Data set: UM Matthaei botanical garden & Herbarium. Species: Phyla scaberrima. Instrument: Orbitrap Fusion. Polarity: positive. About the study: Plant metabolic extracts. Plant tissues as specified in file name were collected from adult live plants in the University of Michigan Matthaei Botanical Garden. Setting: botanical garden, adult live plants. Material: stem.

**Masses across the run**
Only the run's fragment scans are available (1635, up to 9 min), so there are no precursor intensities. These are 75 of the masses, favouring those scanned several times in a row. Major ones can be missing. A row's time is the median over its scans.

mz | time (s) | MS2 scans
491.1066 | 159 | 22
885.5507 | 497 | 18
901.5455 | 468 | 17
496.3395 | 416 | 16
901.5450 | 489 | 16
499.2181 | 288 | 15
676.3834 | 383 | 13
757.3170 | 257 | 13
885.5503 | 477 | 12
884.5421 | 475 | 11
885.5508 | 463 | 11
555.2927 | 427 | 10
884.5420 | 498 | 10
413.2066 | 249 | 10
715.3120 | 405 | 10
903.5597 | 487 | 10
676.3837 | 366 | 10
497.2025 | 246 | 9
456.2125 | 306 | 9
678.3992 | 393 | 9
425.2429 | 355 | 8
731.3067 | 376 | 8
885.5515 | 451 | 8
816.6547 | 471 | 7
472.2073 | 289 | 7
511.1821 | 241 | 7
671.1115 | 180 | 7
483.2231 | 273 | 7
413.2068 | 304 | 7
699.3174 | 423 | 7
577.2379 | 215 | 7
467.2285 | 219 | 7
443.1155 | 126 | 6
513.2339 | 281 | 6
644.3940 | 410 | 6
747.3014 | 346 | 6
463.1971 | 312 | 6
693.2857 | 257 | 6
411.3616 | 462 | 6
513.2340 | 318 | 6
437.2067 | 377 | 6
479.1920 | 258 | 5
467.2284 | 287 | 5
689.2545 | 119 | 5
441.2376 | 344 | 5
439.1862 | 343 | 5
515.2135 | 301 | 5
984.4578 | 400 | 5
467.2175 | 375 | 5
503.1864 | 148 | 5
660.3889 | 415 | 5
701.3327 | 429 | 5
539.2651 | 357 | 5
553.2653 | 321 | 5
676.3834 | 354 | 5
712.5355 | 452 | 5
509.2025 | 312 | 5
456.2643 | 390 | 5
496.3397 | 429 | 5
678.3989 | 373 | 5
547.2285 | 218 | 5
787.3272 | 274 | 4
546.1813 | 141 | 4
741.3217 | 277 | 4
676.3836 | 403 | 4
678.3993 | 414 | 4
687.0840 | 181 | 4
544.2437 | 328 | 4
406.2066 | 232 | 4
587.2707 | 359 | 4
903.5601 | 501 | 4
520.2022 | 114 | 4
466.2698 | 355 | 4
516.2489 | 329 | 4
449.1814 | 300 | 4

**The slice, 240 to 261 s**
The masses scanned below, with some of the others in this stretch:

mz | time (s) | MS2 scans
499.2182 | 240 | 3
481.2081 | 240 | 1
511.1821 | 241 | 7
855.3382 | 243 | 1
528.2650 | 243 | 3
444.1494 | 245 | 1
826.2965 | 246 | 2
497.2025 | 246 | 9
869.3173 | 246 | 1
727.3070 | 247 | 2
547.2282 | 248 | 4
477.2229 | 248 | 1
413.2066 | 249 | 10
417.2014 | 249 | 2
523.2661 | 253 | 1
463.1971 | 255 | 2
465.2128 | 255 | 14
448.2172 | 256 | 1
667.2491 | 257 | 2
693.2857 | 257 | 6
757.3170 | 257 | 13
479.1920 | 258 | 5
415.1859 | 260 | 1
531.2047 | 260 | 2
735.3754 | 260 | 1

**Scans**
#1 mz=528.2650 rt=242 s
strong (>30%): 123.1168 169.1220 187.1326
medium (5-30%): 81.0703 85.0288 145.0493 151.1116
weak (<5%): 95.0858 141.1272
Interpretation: Likely formula C22H38O13 ([M+NH4]+, ion C22H42NO13+). (p = 0.99).
Peak formulas, by exact mass:
  187.1326 = C10H19O3+
  169.1220 = C10H17O2+
  151.1116 = C10H15O+
  145.0493 = C6H9O4+
  123.1168 = C9H15+
  85.0288 = C4H5O2+
  81.0703 = C6H9+

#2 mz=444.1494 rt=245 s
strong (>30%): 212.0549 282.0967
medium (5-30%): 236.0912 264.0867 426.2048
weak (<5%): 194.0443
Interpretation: Tentative composition C19H26NO11+. (p = 0.86).
Peak formulas, by exact mass:
  282.0967 = C13H16NO6+ (loss of C6H10O5)
  264.0867 = C13H14NO5+ (loss of C6H12O6)
  236.0912 = C12H14NO4+
  212.0549 = C9H10NO5+
  194.0443 = C9H8NO4+

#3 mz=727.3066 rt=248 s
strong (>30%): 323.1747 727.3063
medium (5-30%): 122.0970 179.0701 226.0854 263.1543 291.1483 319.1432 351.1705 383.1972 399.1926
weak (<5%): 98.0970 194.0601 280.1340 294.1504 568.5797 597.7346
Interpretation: Formula only (level 4): ion C23H50F3N4O18+; adduct uncertain.
Peak formulas, by exact mass:
  727.3063 = precursor
  323.1747 = C20H23N2O2+
  319.1432 = C20H19N2O2+
  291.1483 = C19H19N2O+
  280.1340 = C15H19FNO3+
  226.0854 = C14H12NO2+
  179.0701 = C10H11O3+
  98.0970 = C6H12N+

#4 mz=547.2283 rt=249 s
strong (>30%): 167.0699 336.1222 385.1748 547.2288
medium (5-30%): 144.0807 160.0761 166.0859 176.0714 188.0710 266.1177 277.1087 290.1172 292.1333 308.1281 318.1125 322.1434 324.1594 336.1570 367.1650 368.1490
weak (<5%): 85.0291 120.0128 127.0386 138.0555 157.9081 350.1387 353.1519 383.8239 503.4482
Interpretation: Likely formula C27H34N2O10 ([M+H]+, ion C27H35N2O10+). This scan alone may not settle the call. (p = 0.78).
Peak formulas, by exact mass:
  547.2288 = precursor
  385.1748 = C21H25N2O5+ (loss of C6H10O5)
  368.1490 = C21H22NO5+ (loss of C6H13NO5)
  367.1650 = C21H23N2O4+ (loss of C6H12O6)
  350.1387 = C21H20NO4+ (loss of C6H15NO6)
  336.1222 = C20H18NO4+
  324.1594 = C20H22NO3+
  322.1434 = C20H20NO3+
  308.1281 = C19H18NO3+
  292.1333 = C19H18NO2+
  290.1172 = C19H16NO2+
  277.1087 = C18H15NO2+•
  266.1177 = C17H16NO2+
  188.0710 = C11H10NO2+
  176.0714 = C10H10NO2+
  167.0699 = C9H11O3+
  166.0859 = C9H12NO2+
  160.0761 = C10H10NO+
  144.0807 = C10H10N+
  138.0555 = C7H8NO2+
  127.0386 = C6H7O3+
  85.0291 = C4H5O2+

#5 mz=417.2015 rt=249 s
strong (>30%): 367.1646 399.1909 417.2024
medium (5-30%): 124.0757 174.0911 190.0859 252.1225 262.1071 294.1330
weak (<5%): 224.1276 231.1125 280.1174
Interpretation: Likely formula C22H28N2O6 ([M+H]+, ion C22H29N2O6+). (p = 0.99).
Peak formulas, by exact mass:
  417.2024 = precursor
  399.1909 = C22H27N2O5+ (loss of H2O)
  367.1646 = C21H23N2O4+
  294.1330 = C15H20NO5+ (loss of C7H9NO)
  262.1071 = C14H16NO4+ (loss of C8H13NO2)
  252.1225 = C13H18NO4+ (loss of C9H11NO2)
  190.0859 = C11H12NO2+
  174.0911 = C11H12NO+
  124.0757 = C7H10NO+

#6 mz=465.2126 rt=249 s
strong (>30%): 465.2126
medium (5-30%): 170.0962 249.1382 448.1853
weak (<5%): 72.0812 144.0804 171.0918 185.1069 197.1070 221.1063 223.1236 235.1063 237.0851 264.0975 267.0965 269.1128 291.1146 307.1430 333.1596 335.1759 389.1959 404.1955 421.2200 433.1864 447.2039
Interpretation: Likely formula C25H28N4O5 ([M+H]+, ion C25H29N4O5+). (p = 0.74).
Peak formulas, by exact mass:
  465.2126 = precursor
  448.1853 = C25H26N3O5+ (loss of NH3)
  433.1864 = C24H25N4O4+ (loss of CH4O)
  389.1959 = C23H25N4O2+ (loss of C2H4O3)
  335.1759 = C21H23N2O2+ (loss of C4H6N2O3)
  333.1596 = C21H21N2O2+ (loss of C4H8N2O3)
  307.1430 = C19H19N2O2+ (loss of C6H10N2O3)
  269.1128 = C12H17N2O5+ (loss of C13H12N2)
  264.0975 = C12H14N3O4+
  249.1382 = C17H17N2+
  223.1236 = C15H15N2+
  221.1063 = C15H13N2+
  197.1070 = C13H13N2+
  185.1069 = C12H13N2+
  171.0918 = C11H11N2+
  170.0962 = C12H12N+
  144.0804 = C10H10N+

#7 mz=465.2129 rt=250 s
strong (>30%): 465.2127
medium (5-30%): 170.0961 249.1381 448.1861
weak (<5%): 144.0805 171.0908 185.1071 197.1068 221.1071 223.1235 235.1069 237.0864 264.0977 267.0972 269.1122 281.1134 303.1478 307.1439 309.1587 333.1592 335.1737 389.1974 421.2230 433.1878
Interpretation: Likely formula C25H28N4O5 ([M+H]+, ion C25H29N4O5+). (p = 0.74).
Peak formulas, by exact mass:
  465.2127 = precursor
  448.1861 = C25H26N3O5+ (loss of NH3)
  421.2230 = C24H29N4O3+ (loss of CO2)
  389.1974 = C23H25N4O2+ (loss of C2H4O3)
  333.1592 = C21H21N2O2+ (loss of C4H8N2O3)
  307.1439 = C19H19N2O2+ (loss of C6H10N2O3)
  303.1478 = C20H19N2O+ (loss of C5H10N2O4)
  269.1122 = C12H17N2O5+ (loss of C13H12N2)
  267.0972 = C12H15N2O5+ (loss of C13H14N2)
  264.0977 = C12H14N3O4+
  249.1381 = C17H17N2+
  237.0864 = C11H13N2O4+
  235.1069 = C12H15N2O3+
  223.1235 = C15H15N2+
  197.1068 = C13H13N2+
  185.1071 = C12H13N2+
  171.0908 = C11H11N2+
  170.0961 = C12H12N+
  144.0805 = C10H10N+

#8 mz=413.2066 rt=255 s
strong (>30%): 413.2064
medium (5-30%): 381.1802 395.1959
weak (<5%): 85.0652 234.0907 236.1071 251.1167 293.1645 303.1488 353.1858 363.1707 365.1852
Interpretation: Likely formula C23H28N2O5 ([M+H]+, ion C23H29N2O5+). (p = 0.96).
Peak formulas, by exact mass:
  413.2064 = precursor
  395.1959 = C23H27N2O4+ (loss of H2O)
  381.1802 = C22H25N2O4+ (loss of CH4O)
  365.1852 = C22H25N2O3+ (loss of CH4O2)
  363.1707 = C22H23N2O3+
  353.1858 = C21H25N2O3+ (loss of C2H4O2)
  303.1488 = C20H19N2O+
  293.1645 = C19H21N2O+ (loss of C4H8O4)
  251.1167 = C16H15N2O+ (loss of C7H14O4)
  236.1071 = C16H14NO+ (loss of C7H15NO4)
  234.0907 = C16H12NO+ (loss of C7H17NO4)
  85.0652 = C5H9O+

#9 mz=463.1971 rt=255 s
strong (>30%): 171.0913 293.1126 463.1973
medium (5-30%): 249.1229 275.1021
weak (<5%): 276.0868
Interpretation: Tentative composition C25H27N4O5+. (p = 0.80).
Peak formulas, by exact mass:
  463.1973 = precursor
  293.1126 = C14H17N2O5+ (loss of C11H10N2)
  275.1021 = C14H15N2O4+ (loss of C11H12N2O)
  249.1229 = C13H17N2O3+
  171.0913 = C11H11N2+

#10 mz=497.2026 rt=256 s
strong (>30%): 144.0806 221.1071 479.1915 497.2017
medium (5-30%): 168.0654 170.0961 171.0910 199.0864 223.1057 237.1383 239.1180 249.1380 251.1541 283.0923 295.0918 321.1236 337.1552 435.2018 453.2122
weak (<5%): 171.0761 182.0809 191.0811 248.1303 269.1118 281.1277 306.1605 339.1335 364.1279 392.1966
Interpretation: Likely formula C25H28N4O7 ([M+H]+, ion C25H29N4O7+). (p = 0.92).
Peak formulas, by exact mass:
  497.2017 = precursor
  479.1915 = C25H27N4O6+ (loss of H2O)
  453.2122 = C24H29N4O5+ (loss of CO2)
  435.2018 = C24H27N4O4+ (loss of CH2O3)
  337.1552 = C20H21N2O3+ (loss of C5H8N2O4)
  321.1236 = C19H17N2O3+ (loss of C6H12N2O4)
  295.0918 = C13H15N2O6+
  283.0923 = C12H15N2O6+
  251.1541 = C17H19N2+
  249.1380 = C17H17N2+
  239.1180 = C15H15N2O+
  237.1383 = C16H17N2+
  221.1071 = C15H13N2+
  199.0864 = C12H11N2O+
  182.0809 = C9H12NO3+
  171.0910 = C11H11N2+
  170.0961 = C12H12N+
  168.0654 = C8H10NO3+
  144.0806 = C10H10N+

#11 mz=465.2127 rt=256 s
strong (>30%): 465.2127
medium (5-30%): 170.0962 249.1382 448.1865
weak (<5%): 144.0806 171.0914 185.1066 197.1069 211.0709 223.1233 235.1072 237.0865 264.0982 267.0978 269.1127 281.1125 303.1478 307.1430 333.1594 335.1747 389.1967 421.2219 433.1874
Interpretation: Likely formula C25H28N4O5 ([M+H]+, ion C25H29N4O5+). (p = 0.74).
Peak formulas, by exact mass:
  465.2127 = precursor
  448.1865 = C25H26N3O5+ (loss of NH3)
  433.1874 = C24H25N4O4+ (loss of CH4O)
  421.2219 = C24H29N4O3+ (loss of CO2)
  389.1967 = C23H25N4O2+ (loss of C2H4O3)
  335.1747 = C21H23N2O2+ (loss of C4H6N2O3)
  333.1594 = C21H21N2O2+ (loss of C4H8N2O3)
  307.1430 = C19H19N2O2+ (loss of C6H10N2O3)
  269.1127 = C12H17N2O5+ (loss of C13H12N2)
  267.0978 = C12H15N2O5+ (loss of C13H14N2)
  264.0982 = C12H14N3O4+
  249.1382 = C17H17N2+
  237.0865 = C11H13N2O4+
  223.1233 = C15H15N2+
  197.1069 = C13H13N2+
  185.1066 = C12H13N2+
  171.0914 = C11H11N2+
  170.0962 = C12H12N+
  144.0806 = C10H10N+

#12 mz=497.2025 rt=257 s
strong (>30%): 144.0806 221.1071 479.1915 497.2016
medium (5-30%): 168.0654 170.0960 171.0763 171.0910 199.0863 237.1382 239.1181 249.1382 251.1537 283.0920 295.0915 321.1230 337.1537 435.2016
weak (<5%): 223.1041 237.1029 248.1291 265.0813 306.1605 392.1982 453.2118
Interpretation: Likely formula C25H28N4O7 ([M+H]+, ion C25H29N4O7+). (p = 0.91).
Peak formulas, by exact mass:
  497.2016 = precursor
  479.1915 = C25H27N4O6+ (loss of H2O)
  435.2016 = C24H27N4O4+ (loss of CH2O3)
  337.1537 = C20H21N2O3+ (loss of C5H8N2O4)
  321.1230 = C19H17N2O3+ (loss of C6H12N2O4)
  295.0915 = C13H15N2O6+
  283.0920 = C12H15N2O6+
  251.1537 = C17H19N2+
  249.1382 = C17H17N2+
  239.1181 = C15H15N2O+
  237.1382 = C16H17N2+
  223.1041 = C6H15N4O5+
  221.1071 = C15H13N2+
  199.0863 = C12H11N2O+
  171.0910 = C11H11N2+
  171.0763 = C7H11N2O3+
  170.0960 = C12H12N+
  168.0654 = C8H10NO3+
  144.0806 = C10H10N+

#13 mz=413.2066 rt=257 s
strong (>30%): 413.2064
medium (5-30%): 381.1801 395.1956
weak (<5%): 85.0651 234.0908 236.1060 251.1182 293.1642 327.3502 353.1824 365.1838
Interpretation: Likely formula C23H28N2O5 ([M+H]+, ion C23H29N2O5+). (p = 0.96).
Peak formulas, by exact mass:
  413.2064 = precursor
  395.1956 = C23H27N2O4+ (loss of H2O)
  381.1801 = C22H25N2O4+ (loss of CH4O)
  293.1642 = C19H21N2O+ (loss of C4H8O4)
  251.1182 = C16H15N2O+ (loss of C7H14O4)
  236.1060 = C16H14NO+ (loss of C7H15NO4)
  234.0908 = C16H12NO+ (loss of C7H17NO4)
  85.0651 = C5H9O+

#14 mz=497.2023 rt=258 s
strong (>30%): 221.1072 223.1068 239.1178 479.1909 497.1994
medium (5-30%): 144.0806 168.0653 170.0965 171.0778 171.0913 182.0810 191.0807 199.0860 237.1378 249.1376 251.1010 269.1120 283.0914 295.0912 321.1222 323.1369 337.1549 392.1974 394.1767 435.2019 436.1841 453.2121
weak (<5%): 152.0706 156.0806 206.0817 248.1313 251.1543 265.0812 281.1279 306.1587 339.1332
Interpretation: Neutral losses: H2O to 479.1909, CO2 to 453.2121. Formula candidates: C25H29N4O7+ 0.58; C26H30FN4O3S+ 0.08. If right, neutral C25H28N4O7, [M+H]+. If C25H29N4O7+: assigned product ions: 479.1909 C25H27N4O6+, 453.2121 C24H29N4O5+, 435.2019 C24H27N4O4+, 392.1974 C23H26N3O3+, 339.1332 C19H19N2O4+, 337.1549 C20H21N2O3+, 321.1222 C19H17N2O3+, 295.0912 C13H15N2O6+, 283.0914 C12H15N2O6+, 281.1279 C17H17N2O2+, 269.1120 C12H17N2O5+, 265.0812 C12H13N2O5+, 251.1543 C17H19N2+, 249.1376 C17H17N2+, 239.1178 C15H15N2O+, 237.1378 C16H17N2+, 223.1068 C11H15N2O3+, 221.1072 C15H13N2+, 206.0817 C11H12NO3+, 199.0860 C12H11N2O+, 191.0807 C10H11N2O2+, 182.0810 C9H12NO3+, 171.0913 C11H11N2+, 170.0965 C12H12N+, 168.0653 C8H10NO3+, 156.0806 C11H10N+, 152.0706 C8H10NO2+, 144.0806 C10H10N+. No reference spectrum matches.

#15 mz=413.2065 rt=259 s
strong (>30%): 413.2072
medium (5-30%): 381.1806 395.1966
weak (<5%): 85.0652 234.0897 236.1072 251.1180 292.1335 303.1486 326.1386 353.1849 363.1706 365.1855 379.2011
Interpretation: Likely formula C23H28N2O5 ([M+H]+, ion C23H29N2O5+). (p = 0.96).
Peak formulas, by exact mass:
  413.2072 = precursor
  395.1966 = C23H27N2O4+ (loss of H2O)
  381.1806 = C22H25N2O4+ (loss of CH4O)
  365.1855 = C22H25N2O3+ (loss of CH4O2)
  363.1706 = C22H23N2O3+
  353.1849 = C21H25N2O3+ (loss of C2H4O2)
  326.1386 = C19H20NO4+ (loss of C4H9NO)
  303.1486 = C20H19N2O+
  251.1180 = C16H15N2O+ (loss of C7H14O4)
  236.1072 = C16H14NO+ (loss of C7H15NO4)
  85.0652 = C5H9O+

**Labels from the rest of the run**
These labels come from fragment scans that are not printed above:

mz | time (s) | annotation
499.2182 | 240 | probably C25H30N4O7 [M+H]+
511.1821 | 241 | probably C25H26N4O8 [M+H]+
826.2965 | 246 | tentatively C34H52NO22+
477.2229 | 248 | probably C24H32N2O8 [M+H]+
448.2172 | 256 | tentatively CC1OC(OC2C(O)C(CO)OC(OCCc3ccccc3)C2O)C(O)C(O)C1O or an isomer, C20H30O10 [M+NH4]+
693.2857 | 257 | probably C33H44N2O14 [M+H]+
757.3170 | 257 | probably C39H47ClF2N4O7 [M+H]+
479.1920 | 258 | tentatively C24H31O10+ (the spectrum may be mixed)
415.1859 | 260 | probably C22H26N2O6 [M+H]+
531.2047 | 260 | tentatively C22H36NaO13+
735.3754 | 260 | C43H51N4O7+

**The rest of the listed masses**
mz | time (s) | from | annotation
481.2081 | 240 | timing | probably [M+H-H2O]+ of the molecule that gives 499.2182 (C25H30N4O7)
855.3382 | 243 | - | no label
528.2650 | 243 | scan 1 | probably C22H38O13 [M+NH4]+
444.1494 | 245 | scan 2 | tentatively C19H26NO11+
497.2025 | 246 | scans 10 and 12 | probably C25H28N4O7 [M+H]+
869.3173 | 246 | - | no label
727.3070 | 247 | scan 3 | C23H50F3N4O18+
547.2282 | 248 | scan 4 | probably C27H34N2O10 [M+H]+
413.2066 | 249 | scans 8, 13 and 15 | probably C23H28N2O5 [M+H]+
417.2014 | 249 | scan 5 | probably C22H28N2O6 [M+H]+
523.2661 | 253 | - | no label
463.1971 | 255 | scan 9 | tentatively C25H27N4O5+
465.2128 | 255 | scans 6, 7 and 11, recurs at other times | probably C25H28N4O5 [M+H]+ (perhaps background, or a peak's tail)
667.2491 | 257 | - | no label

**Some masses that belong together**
- At 240 s, 2 masses probably come from one molecule, C25H30N4O7: 499.2182 [M+H]+ and 481.2081 [M+H-H2O]+.